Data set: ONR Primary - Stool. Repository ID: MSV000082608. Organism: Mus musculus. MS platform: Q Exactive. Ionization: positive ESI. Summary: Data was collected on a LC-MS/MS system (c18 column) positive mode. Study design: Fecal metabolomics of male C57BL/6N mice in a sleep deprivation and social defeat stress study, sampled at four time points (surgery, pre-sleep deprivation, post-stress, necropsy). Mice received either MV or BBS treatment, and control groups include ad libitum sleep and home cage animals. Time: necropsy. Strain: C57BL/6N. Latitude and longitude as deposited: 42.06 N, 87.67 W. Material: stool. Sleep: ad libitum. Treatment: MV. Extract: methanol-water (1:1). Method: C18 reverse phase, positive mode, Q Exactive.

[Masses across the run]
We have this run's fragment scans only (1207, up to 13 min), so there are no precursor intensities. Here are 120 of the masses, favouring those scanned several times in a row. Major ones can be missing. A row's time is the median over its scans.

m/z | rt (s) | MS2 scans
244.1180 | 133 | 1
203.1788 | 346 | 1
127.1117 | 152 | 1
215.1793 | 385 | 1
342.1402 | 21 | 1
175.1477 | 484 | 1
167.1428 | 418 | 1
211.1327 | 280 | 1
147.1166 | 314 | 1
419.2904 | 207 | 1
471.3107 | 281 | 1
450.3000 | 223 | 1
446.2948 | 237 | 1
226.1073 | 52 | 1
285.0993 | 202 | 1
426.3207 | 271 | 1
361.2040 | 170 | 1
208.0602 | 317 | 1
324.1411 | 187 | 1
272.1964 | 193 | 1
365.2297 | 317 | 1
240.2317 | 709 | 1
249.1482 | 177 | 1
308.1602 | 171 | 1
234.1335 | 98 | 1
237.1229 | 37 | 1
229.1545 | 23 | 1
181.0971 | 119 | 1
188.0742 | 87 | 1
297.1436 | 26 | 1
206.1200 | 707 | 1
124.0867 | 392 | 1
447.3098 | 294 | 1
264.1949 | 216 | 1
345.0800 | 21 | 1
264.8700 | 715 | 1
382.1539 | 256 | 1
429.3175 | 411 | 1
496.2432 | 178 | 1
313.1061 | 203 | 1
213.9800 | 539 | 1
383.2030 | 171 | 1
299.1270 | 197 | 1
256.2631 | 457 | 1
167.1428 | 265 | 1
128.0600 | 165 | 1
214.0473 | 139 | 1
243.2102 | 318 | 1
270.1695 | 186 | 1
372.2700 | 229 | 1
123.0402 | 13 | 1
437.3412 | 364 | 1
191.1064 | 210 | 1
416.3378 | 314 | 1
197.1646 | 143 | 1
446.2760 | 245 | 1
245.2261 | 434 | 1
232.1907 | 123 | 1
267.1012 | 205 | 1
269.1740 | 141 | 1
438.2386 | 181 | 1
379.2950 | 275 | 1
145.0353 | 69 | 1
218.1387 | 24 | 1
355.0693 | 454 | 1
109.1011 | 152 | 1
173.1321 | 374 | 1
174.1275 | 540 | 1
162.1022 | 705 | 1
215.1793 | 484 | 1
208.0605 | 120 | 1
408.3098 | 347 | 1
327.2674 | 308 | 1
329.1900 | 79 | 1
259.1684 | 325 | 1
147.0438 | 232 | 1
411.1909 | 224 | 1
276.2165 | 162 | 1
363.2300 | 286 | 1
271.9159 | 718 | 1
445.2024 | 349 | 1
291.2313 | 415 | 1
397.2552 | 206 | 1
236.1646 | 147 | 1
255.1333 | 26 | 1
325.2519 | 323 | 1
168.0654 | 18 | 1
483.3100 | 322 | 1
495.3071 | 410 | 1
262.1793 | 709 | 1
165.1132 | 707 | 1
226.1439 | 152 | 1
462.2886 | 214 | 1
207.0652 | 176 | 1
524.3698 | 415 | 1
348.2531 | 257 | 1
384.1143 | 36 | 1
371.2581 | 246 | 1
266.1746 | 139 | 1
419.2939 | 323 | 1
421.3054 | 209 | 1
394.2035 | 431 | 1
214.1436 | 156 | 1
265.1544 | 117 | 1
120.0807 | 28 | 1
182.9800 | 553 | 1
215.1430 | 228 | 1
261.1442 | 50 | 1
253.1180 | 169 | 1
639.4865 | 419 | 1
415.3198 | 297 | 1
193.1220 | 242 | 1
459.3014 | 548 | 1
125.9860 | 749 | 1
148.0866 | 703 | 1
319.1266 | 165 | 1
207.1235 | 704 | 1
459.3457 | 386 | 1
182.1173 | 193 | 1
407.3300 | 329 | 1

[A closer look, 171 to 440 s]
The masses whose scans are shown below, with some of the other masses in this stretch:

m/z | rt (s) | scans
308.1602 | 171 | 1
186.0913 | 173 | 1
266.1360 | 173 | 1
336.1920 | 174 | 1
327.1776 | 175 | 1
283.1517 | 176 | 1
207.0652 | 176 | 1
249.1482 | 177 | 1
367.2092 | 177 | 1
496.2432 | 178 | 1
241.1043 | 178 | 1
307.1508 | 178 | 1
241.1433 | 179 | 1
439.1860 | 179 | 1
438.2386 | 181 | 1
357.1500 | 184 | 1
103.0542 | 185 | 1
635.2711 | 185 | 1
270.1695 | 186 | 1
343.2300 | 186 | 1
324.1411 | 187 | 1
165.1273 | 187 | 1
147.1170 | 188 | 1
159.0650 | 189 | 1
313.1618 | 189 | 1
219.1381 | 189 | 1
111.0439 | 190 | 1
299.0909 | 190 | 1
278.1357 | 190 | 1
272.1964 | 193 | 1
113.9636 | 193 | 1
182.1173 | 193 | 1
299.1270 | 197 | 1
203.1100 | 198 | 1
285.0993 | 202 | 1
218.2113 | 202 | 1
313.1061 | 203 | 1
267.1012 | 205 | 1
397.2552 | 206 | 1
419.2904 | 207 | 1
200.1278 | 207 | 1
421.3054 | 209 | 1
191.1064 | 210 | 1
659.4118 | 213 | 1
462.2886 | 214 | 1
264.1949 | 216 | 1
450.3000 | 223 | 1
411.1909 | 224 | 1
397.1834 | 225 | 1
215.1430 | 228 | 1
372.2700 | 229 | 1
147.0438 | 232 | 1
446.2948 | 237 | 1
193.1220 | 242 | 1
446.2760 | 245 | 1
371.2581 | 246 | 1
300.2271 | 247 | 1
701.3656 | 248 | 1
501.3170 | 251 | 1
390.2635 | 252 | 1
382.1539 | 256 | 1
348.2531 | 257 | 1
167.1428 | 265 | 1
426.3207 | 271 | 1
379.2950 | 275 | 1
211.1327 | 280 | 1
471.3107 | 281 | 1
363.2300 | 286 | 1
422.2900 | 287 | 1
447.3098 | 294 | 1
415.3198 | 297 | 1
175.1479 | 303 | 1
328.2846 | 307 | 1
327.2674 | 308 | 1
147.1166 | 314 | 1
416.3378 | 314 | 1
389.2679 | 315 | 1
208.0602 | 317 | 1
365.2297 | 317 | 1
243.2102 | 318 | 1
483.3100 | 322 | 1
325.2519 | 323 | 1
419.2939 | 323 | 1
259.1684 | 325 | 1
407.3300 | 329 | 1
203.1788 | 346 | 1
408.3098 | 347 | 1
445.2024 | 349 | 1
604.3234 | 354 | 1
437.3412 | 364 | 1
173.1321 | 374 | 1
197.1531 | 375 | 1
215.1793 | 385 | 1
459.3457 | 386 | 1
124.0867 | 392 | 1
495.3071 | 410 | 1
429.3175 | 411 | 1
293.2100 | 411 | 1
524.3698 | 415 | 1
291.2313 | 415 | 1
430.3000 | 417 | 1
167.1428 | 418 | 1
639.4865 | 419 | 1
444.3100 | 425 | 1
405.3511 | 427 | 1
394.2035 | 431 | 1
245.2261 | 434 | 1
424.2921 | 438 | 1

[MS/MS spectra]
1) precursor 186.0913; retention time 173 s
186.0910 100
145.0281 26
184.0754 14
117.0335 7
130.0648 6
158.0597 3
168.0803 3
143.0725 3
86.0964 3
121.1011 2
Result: Mass differences fit H2O to 168.0803, C2H4 to 158.0597. By mass alone: 130.0648 C9H8N+, 121.1011 C9H13+. Often a marker: 130.0648 (indole methylene); isomers are possible.

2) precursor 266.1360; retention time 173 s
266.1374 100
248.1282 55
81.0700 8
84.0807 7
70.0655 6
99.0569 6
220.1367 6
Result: Best ion formula, uncertain: C12H21NNaO4+. Another ion of the same compound would help confirm this.

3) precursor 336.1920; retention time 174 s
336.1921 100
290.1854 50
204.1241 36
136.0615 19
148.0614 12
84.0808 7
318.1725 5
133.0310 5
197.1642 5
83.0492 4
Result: Best ion formula, uncertain: C17H26N3O4+. A better scan would help confirm this.

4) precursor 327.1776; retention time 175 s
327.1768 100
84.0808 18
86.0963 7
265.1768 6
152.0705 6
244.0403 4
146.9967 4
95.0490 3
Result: By mass alone: 152.0705 C8H10NO2+, 95.0490 C6H7O+, 86.0963 C5H12N+, 84.0808 C5H10N+. Often a marker: 86.0963 (leucine or isoleucine immonium), 84.0808 (lysine or pipecolate immonium); isomers are possible.

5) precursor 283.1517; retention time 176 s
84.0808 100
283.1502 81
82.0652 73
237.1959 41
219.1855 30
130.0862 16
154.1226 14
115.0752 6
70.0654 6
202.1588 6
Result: By mass alone: 154.1226 C9H16NO+, 130.0862 C6H12NO2+, 115.0752 C6H11O2+, 84.0808 C5H10N+, 82.0652 C5H8N+, 70.0654 C4H8N+. Often a marker: 84.0808 (lysine or pipecolate immonium); isomers are possible.

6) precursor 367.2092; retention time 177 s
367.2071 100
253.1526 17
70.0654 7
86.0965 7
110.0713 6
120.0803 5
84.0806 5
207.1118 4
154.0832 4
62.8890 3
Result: By mass alone: 120.0803 C8H10N+, 86.0965 C5H12N+, 84.0806 C5H10N+, 70.0654 C4H8N+. Often a marker: 120.0803 (phenylalanine immonium), 86.0965 (leucine or isoleucine immonium), 84.0806 (lysine or pipecolate immonium); isomers are possible.

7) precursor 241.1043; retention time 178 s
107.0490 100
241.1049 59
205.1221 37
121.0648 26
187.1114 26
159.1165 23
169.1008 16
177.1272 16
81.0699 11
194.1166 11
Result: Best ion formula, uncertain: C10H18NaO5+. Another ion of the same compound would help confirm this. Confidence 0.75.
Peak formulas, by exact mass: 81.0699 C6H9+; 107.0490 C7H7O+; 121.0648 C8H9O+; 241.1049 C10H18NaO5+ precursor

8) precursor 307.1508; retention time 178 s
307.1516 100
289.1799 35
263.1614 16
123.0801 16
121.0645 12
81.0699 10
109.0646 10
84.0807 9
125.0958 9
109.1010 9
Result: Mass differences fit CO2 to 263.1614. By mass alone: 125.0958 C8H13O+, 121.0645 C8H9O+, 109.1010 C8H13+, 109.0646 C7H9O+, 84.0807 C5H10N+, 81.0699 C6H9+. Often a marker: 84.0807 (lysine or pipecolate immonium); isomers are possible.

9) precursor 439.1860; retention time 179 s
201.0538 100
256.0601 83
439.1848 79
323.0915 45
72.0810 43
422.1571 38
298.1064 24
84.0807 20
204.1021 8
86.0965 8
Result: Ion C24H27N2O6+, likely [M+H]+ of C24H26N2O6; structure open. Confidence 0.85.
Peak formulas, by exact mass: 72.0810 C4H10N+; 84.0807 C5H10N+; 86.0965 C5H12N+; 201.0538 C12H9O3+; 204.1021 C12H14NO2+; 256.0601 C14H10NO4+; 298.1064 C17H16NO4+; 323.0915 C19H15O5+; 439.1848 C24H27N2O6+ precursor

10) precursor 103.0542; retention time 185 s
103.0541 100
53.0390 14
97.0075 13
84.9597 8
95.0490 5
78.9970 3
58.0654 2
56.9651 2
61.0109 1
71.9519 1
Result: Best ion formula, uncertain: C8H7+. May be an in-source fragment.

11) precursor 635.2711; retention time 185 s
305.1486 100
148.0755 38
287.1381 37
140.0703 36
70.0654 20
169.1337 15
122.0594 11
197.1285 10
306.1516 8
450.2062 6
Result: Best ion formula, uncertain: C31H41N2O12+. What was isolated is the M+2 isotope of that ion. Confidence 0.64.

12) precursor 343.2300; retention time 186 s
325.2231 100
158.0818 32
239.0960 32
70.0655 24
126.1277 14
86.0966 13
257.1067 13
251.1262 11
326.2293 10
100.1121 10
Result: By mass alone: 126.1277 C8H16N+, 100.1121 C6H14N+, 86.0966 C5H12N+, 70.0655 C4H8N+. Often a marker: 70.0655 (proline immonium); isomers are possible.

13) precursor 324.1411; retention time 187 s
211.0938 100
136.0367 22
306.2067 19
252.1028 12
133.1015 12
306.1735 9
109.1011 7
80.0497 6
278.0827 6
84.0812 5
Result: Best ion formula, uncertain: C14H23NNaO6+. Confidence 0.72.
Peak formulas, by exact mass: 80.0497 C5H6N+; 84.0812 C5H10N+; 109.1011 C8H13+; 133.1015 C10H13+; 136.0367 C5H7NNaO2+; 211.0938 C9H16NaO4+

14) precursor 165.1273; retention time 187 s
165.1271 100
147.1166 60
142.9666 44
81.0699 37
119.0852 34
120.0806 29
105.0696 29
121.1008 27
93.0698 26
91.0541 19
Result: Mass differences fit H2O to 147.1166, C2H6O to 119.0852. By mass alone: 147.1166 C11H15+, 121.1008 C9H13+, 120.0806 C8H10N+, 119.0852 C9H11+, 105.0696 C8H9+, 93.0698 C7H9+, 91.0541 C7H7+, 81.0699 C6H9+. Often a marker: 120.0806 (phenylalanine immonium), 91.0541 (benzyl or tropylium); isomers are possible.

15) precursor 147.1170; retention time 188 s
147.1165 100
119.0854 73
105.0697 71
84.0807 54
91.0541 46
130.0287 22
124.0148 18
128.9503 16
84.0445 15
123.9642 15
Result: Mass differences fit C2H4 to 119.0854, C3H6 to 105.0697, C4H8 to 91.0541. By mass alone: 119.0854 C9H11+, 105.0697 C8H9+, 91.0541 C7H7+. Often a marker: 91.0541 (benzyl or tropylium); isomers are possible.

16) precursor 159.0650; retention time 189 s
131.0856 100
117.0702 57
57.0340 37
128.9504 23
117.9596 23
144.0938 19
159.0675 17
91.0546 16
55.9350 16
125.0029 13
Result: By mass alone: 91.0546 C7H7+, 57.0340 C3H5O+. Often a marker: 91.0546 (benzyl or tropylium); isomers are possible.

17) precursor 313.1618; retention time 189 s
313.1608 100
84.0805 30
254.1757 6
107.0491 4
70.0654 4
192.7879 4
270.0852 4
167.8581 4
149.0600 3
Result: By mass alone: 107.0491 C7H7O+, 84.0805 C5H10N+, 70.0654 C4H8N+. Often a marker: 84.0805 (lysine or pipecolate immonium); isomers are possible.

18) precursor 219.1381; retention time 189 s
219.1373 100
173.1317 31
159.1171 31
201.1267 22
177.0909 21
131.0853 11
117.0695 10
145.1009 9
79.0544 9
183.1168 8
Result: Mass differences fit H2O to 201.1267, C3H6 to 177.0909, CH2O2 to 173.1317, C2H4O2 to 159.1171. By mass alone: 173.1317 C13H17+, 159.1171 C12H15+, 145.1009 C11H13+, 131.0853 C10H11+, 117.0695 C9H9+, 79.0544 C6H7+.

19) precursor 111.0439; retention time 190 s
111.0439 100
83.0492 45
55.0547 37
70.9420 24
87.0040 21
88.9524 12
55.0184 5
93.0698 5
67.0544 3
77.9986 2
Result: Composition C6H7O2+; not identified further. Confidence 1.00.
Peak formulas, by exact mass: 55.0184 C3H3O+; 55.0547 C4H7+; 67.0544 C5H7+; 83.0492 C5H7O+; 111.0439 C6H7O2+ precursor

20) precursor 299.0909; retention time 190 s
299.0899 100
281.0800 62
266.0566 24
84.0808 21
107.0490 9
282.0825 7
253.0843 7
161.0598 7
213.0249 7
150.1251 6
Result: Mass differences fit H2O to 281.0800. By mass alone: 107.0490 C7H7O+, 84.0808 C5H10N+. Often a marker: 84.0808 (lysine or pipecolate immonium); isomers are possible.

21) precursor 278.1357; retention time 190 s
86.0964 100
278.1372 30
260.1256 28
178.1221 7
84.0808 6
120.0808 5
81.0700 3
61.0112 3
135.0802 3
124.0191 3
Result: Ion C13H21NNaO4+, likely [M+Na]+ of C13H21NO4; structure open. A better scan would help confirm this. Confidence 0.75.
Peak formulas, by exact mass: 84.0808 C5H10N+; 86.0964 C5H12N+; 120.0808 C8H10N+; 178.1221 C11H16NO+; 260.1256 C13H19NNaO3+; 278.1372 C13H21NNaO4+ precursor

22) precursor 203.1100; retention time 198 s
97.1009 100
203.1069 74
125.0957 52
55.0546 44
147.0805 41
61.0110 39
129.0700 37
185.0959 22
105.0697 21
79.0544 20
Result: By mass alone: 97.1009 C7H13+, 55.0546 C4H7+.

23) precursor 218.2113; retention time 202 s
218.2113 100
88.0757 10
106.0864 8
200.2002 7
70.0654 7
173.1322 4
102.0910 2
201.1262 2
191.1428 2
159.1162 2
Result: Composition C12H28NO2+; not identified further. Confidence 1.00.
Peak formulas, by exact mass: 70.0654 C4H8N+; 88.0757 C4H10NO+; 102.0910 C5H12NO+; 106.0864 C4H12NO2+; 200.2002 C12H26NO+; 218.2113 C12H28NO2+ precursor

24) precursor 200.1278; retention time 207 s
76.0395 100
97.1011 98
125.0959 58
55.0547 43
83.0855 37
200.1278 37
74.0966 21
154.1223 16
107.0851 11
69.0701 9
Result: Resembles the [M+H]+ spectrum of *N=CC(=O)O with * = one 8:1 acyl chain (m/z 198.1125); the precursor differs by +H2. (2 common, 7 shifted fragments) Formula C10H17NO3, [M+H]+. The link is tentative.
Peak formulas, by exact mass: 55.0547 C4H7+; 69.0701 C5H9+; 76.0395 C2H6NO2+; 83.0855 C6H11+; 97.1011 C7H13+; 107.0851 C8H11+; 125.0959 C8H13O+; 154.1223 C9H16NO+; 200.1278 C10H18NO3+ precursor

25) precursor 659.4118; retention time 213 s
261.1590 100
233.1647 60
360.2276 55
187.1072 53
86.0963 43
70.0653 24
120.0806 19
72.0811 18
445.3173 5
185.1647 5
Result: Ion C34H55N6O7+, likely [M+H]+ of C34H54N6O7; structure open. Confidence 0.98. Likely class: Polypeptides.
Peak formulas, by exact mass: 70.0653 C4H8N+; 72.0811 C4H10N+; 86.0963 C5H12N+; 120.0806 C8H10N+; 185.1647 C10H21N2O+; 187.1072 C8H15N2O3+; 233.1647 C14H21N2O+; 261.1590 C15H21N2O2+; 360.2276 C20H30N3O3+

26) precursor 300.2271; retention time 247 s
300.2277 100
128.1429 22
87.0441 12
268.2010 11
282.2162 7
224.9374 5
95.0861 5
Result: Level 4: C15H29N3O3 | [M+H]+.
Peak formulas, by exact mass: 87.0441 C4H7O2+; 95.0861 C7H11+; 128.1429 C8H18N+; 268.2010 C14H26N3O2+; 282.2162 C15H28N3O2+; 300.2277 C15H30N3O3+ precursor

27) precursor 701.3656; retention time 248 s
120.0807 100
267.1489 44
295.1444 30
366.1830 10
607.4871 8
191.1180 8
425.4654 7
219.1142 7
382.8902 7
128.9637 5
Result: Ion C38H49N6O7+, likely [M+H]+ of C38H48N6O7; structure open. Confidence 0.97. Likely class: Polypeptides.
Peak formulas, by exact mass: 120.0807 C8H10N+; 191.1180 C11H15N2O+; 267.1489 C17H19N2O+; 295.1444 C18H19N2O2+

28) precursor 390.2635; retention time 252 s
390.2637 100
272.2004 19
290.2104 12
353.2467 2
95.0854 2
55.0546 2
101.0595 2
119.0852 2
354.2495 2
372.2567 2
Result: Best ion formula, uncertain: C23H36NO4+. Confidence 0.59.
Peak formulas, by exact mass: 55.0546 C4H7+; 95.0854 C7H11+; 101.0595 C5H9O2+; 119.0852 C9H11+; 272.2004 C18H26NO+; 290.2104 C18H28NO2+; 390.2637 C23H36NO4+ precursor

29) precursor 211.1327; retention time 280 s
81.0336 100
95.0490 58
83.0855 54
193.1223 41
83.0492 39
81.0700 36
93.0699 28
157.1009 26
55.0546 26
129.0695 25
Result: Level 3: related to the [M+H-H2O]+ ion of Dodecanedioic acid, O=C(O)CCCCCCCCCCC(=O)O, with -H2 (-2.0157 Da). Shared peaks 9, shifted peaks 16. That gives C12H19O3+. The link is tentative.
Peak formulas, by exact mass: 55.0546 C4H7+; 81.0336 C5H5O+; 81.0700 C6H9+; 83.0492 C5H7O+; 83.0855 C6H11+; 93.0699 C7H9+; 95.0490 C6H7O+; 129.0695 C10H9+; 157.1009 C12H13+

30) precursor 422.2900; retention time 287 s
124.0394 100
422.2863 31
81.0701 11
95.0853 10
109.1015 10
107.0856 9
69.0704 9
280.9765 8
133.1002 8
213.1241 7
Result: Best ion formula, uncertain: C24H40NO5+. A better scan would help confirm this. Confidence 0.89.
Peak formulas, by exact mass: 69.0704 C5H9+; 81.0701 C6H9+; 95.0853 C7H11+; 107.0856 C8H11+; 109.1015 C8H13+; 124.0394 C6H6NO2+; 133.1002 C10H13+; 422.2863 C24H40NO5+ precursor

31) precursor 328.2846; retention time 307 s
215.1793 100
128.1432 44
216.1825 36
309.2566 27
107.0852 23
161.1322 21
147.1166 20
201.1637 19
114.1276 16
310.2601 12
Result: Best ion formula, uncertain: C19H38NO3+. Confidence 0.75.
Peak formulas, by exact mass: 107.0852 C8H11+; 114.1276 C7H16N+; 128.1432 C8H18N+; 147.1166 C11H15+; 161.1322 C12H17+; 215.1793 C16H23+

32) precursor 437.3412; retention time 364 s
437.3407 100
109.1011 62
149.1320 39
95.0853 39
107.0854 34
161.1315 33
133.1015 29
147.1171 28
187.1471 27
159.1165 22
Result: Composition C30H45O2+; not identified further. Confidence 0.98.
Peak formulas, by exact mass: 95.0853 C7H11+; 107.0854 C8H11+; 109.1011 C8H13+; 133.1015 C10H13+; 147.1171 C11H15+; 149.1320 C11H17+; 159.1165 C12H15+; 161.1315 C12H17+; 187.1471 C14H19+; 437.3407 C30H45O2+ precursor

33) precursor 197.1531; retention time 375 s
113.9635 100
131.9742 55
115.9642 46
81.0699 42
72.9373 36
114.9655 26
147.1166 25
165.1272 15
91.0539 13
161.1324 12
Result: Likely inorganic or metal-containing ion. Confidence 0.80.

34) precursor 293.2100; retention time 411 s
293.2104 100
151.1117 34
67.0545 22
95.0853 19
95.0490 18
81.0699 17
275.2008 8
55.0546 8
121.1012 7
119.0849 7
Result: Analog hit: FA 18:3;O | [M+H]+ | delta -2.0157 | -H2. 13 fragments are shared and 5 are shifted. Ion C18H29O3+, neutral C18H28O3. Treat the relationship as a lead only.
Peak formulas, by exact mass: 55.0546 C4H7+; 67.0545 C5H7+; 81.0699 C6H9+; 95.0490 C6H7O+; 95.0853 C7H11+; 119.0849 C9H11+; 121.1012 C9H13+; 151.1117 C10H15O+; 275.2008 C18H27O2+; 293.2104 C18H29O3+ precursor

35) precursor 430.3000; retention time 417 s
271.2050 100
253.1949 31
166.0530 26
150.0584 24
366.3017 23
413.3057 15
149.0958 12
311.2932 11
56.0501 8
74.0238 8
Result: Best ion formula, uncertain: C23H44NO4S+. A better scan would help confirm this. Much of the strong signal is not assigned to this ion.

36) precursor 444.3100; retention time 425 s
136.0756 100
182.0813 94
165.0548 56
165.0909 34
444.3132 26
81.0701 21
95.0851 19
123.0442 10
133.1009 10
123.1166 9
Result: FA 18:2 amide of tyrosine, C27H41NO4, [M+H]+ (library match). The chain is known only by its carbons and double bonds. Compound class: N-acyl amide.
Peak formulas, by exact mass: 81.0701 C6H9+; 95.0851 C7H11+; 123.0442 C7H7O2+; 123.1166 C9H15+; 136.0756 C8H10NO+; 165.0548 C9H9O3+; 165.0909 C10H13O2+; 182.0813 C9H12NO3+; 444.3132 C27H42NO4+ precursor

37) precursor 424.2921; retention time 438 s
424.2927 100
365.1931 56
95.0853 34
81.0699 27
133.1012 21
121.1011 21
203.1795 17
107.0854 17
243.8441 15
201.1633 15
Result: Best ion formula, uncertain: C28H39O3+. What was isolated is the M+1 isotope of that ion. Confidence 0.66.

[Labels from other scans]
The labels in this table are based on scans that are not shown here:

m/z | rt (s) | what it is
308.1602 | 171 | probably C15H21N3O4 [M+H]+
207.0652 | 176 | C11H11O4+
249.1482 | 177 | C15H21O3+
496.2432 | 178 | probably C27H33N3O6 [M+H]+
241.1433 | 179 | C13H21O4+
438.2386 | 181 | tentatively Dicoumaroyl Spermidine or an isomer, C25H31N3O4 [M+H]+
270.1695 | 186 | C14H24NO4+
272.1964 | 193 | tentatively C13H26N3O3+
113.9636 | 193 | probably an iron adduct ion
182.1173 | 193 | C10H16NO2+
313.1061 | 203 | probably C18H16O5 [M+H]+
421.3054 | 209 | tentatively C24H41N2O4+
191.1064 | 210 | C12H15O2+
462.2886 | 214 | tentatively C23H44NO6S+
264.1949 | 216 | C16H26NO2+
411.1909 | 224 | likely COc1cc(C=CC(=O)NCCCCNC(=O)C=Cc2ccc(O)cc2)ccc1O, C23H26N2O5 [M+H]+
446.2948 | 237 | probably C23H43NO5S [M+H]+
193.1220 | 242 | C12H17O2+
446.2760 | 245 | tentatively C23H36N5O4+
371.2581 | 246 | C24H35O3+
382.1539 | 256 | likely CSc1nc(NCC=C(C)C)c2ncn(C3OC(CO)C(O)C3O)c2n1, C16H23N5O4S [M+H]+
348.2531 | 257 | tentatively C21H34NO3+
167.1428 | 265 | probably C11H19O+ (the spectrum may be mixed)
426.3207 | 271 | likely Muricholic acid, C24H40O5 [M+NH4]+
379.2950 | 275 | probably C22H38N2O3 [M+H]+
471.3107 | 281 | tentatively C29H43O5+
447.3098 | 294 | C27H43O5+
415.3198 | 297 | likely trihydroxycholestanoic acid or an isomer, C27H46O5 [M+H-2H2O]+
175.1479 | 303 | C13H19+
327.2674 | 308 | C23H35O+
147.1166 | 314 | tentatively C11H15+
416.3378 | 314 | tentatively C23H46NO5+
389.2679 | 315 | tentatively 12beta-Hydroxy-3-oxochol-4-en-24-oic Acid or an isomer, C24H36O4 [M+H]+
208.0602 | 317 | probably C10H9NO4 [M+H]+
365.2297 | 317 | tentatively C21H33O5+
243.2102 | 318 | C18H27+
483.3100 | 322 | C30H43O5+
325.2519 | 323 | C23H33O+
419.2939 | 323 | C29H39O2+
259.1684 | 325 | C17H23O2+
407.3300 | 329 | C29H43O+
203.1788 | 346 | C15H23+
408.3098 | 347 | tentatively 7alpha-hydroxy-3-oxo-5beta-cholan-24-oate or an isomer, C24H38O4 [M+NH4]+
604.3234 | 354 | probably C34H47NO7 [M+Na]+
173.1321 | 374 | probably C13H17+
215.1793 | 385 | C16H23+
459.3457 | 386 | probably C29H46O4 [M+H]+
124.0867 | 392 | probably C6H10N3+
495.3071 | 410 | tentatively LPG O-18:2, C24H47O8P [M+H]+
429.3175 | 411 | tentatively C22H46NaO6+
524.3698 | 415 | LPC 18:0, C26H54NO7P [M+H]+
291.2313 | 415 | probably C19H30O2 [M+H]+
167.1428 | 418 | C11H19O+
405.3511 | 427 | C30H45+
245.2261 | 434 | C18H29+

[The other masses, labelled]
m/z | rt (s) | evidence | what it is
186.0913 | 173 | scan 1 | not assigned
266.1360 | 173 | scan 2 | tentatively C12H21NNaO4+
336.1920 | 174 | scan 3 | tentatively C17H26N3O4+
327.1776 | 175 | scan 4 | not assigned
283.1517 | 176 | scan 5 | not assigned
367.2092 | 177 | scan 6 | not assigned
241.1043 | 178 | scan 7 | tentatively C10H18NaO5+
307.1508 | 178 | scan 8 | not assigned
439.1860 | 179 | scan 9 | probably C24H26N2O6 [M+H]+
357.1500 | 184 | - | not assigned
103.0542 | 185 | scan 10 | tentatively C8H7+
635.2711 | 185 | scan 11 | perhaps an isotope peak of C31H41N2O12+
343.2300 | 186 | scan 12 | not assigned
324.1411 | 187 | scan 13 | tentatively C14H23NNaO6+
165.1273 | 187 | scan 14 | not assigned
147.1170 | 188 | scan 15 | not assigned
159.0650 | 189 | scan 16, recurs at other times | not assigned (perhaps background, or a peak's tail)
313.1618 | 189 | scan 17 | not assigned
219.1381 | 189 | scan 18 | not assigned
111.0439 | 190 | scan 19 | C6H7O2+
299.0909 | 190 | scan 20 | not assigned
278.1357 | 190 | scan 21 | probably C13H21NO4 [M+Na]+
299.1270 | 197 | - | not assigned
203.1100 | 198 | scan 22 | not assigned
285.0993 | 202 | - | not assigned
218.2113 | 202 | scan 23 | C12H28NO2+
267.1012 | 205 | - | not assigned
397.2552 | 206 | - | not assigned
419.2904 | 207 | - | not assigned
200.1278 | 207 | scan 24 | probably C10H17NO3 [M+H]+
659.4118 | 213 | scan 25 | probably C34H54N6O7 [M+H]+
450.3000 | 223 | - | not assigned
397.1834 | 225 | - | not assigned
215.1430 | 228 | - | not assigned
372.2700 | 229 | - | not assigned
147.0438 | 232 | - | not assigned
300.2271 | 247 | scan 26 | probably C15H29N3O3 [M+H]+
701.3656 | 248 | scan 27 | probably C38H48N6O7 [M+H]+
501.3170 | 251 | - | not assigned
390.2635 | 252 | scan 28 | tentatively C23H36NO4+
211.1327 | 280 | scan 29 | C12H19O3+
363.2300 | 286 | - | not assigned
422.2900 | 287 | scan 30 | tentatively C24H40NO5+
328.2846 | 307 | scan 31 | tentatively C19H38NO3+
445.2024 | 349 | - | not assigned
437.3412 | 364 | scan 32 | C30H45O2+
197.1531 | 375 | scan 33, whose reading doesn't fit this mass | not assigned
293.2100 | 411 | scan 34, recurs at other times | probably C18H28O3 [M+H]+ (perhaps background, or a peak's tail)
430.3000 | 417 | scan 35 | tentatively C23H44NO4S+ (the spectrum may be mixed)
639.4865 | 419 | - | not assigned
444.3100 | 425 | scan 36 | putatively FA 18:2 amide of tyrosine, C27H41NO4 [M+H]+
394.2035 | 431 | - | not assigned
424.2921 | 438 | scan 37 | perhaps an isotope peak of C28H39O3+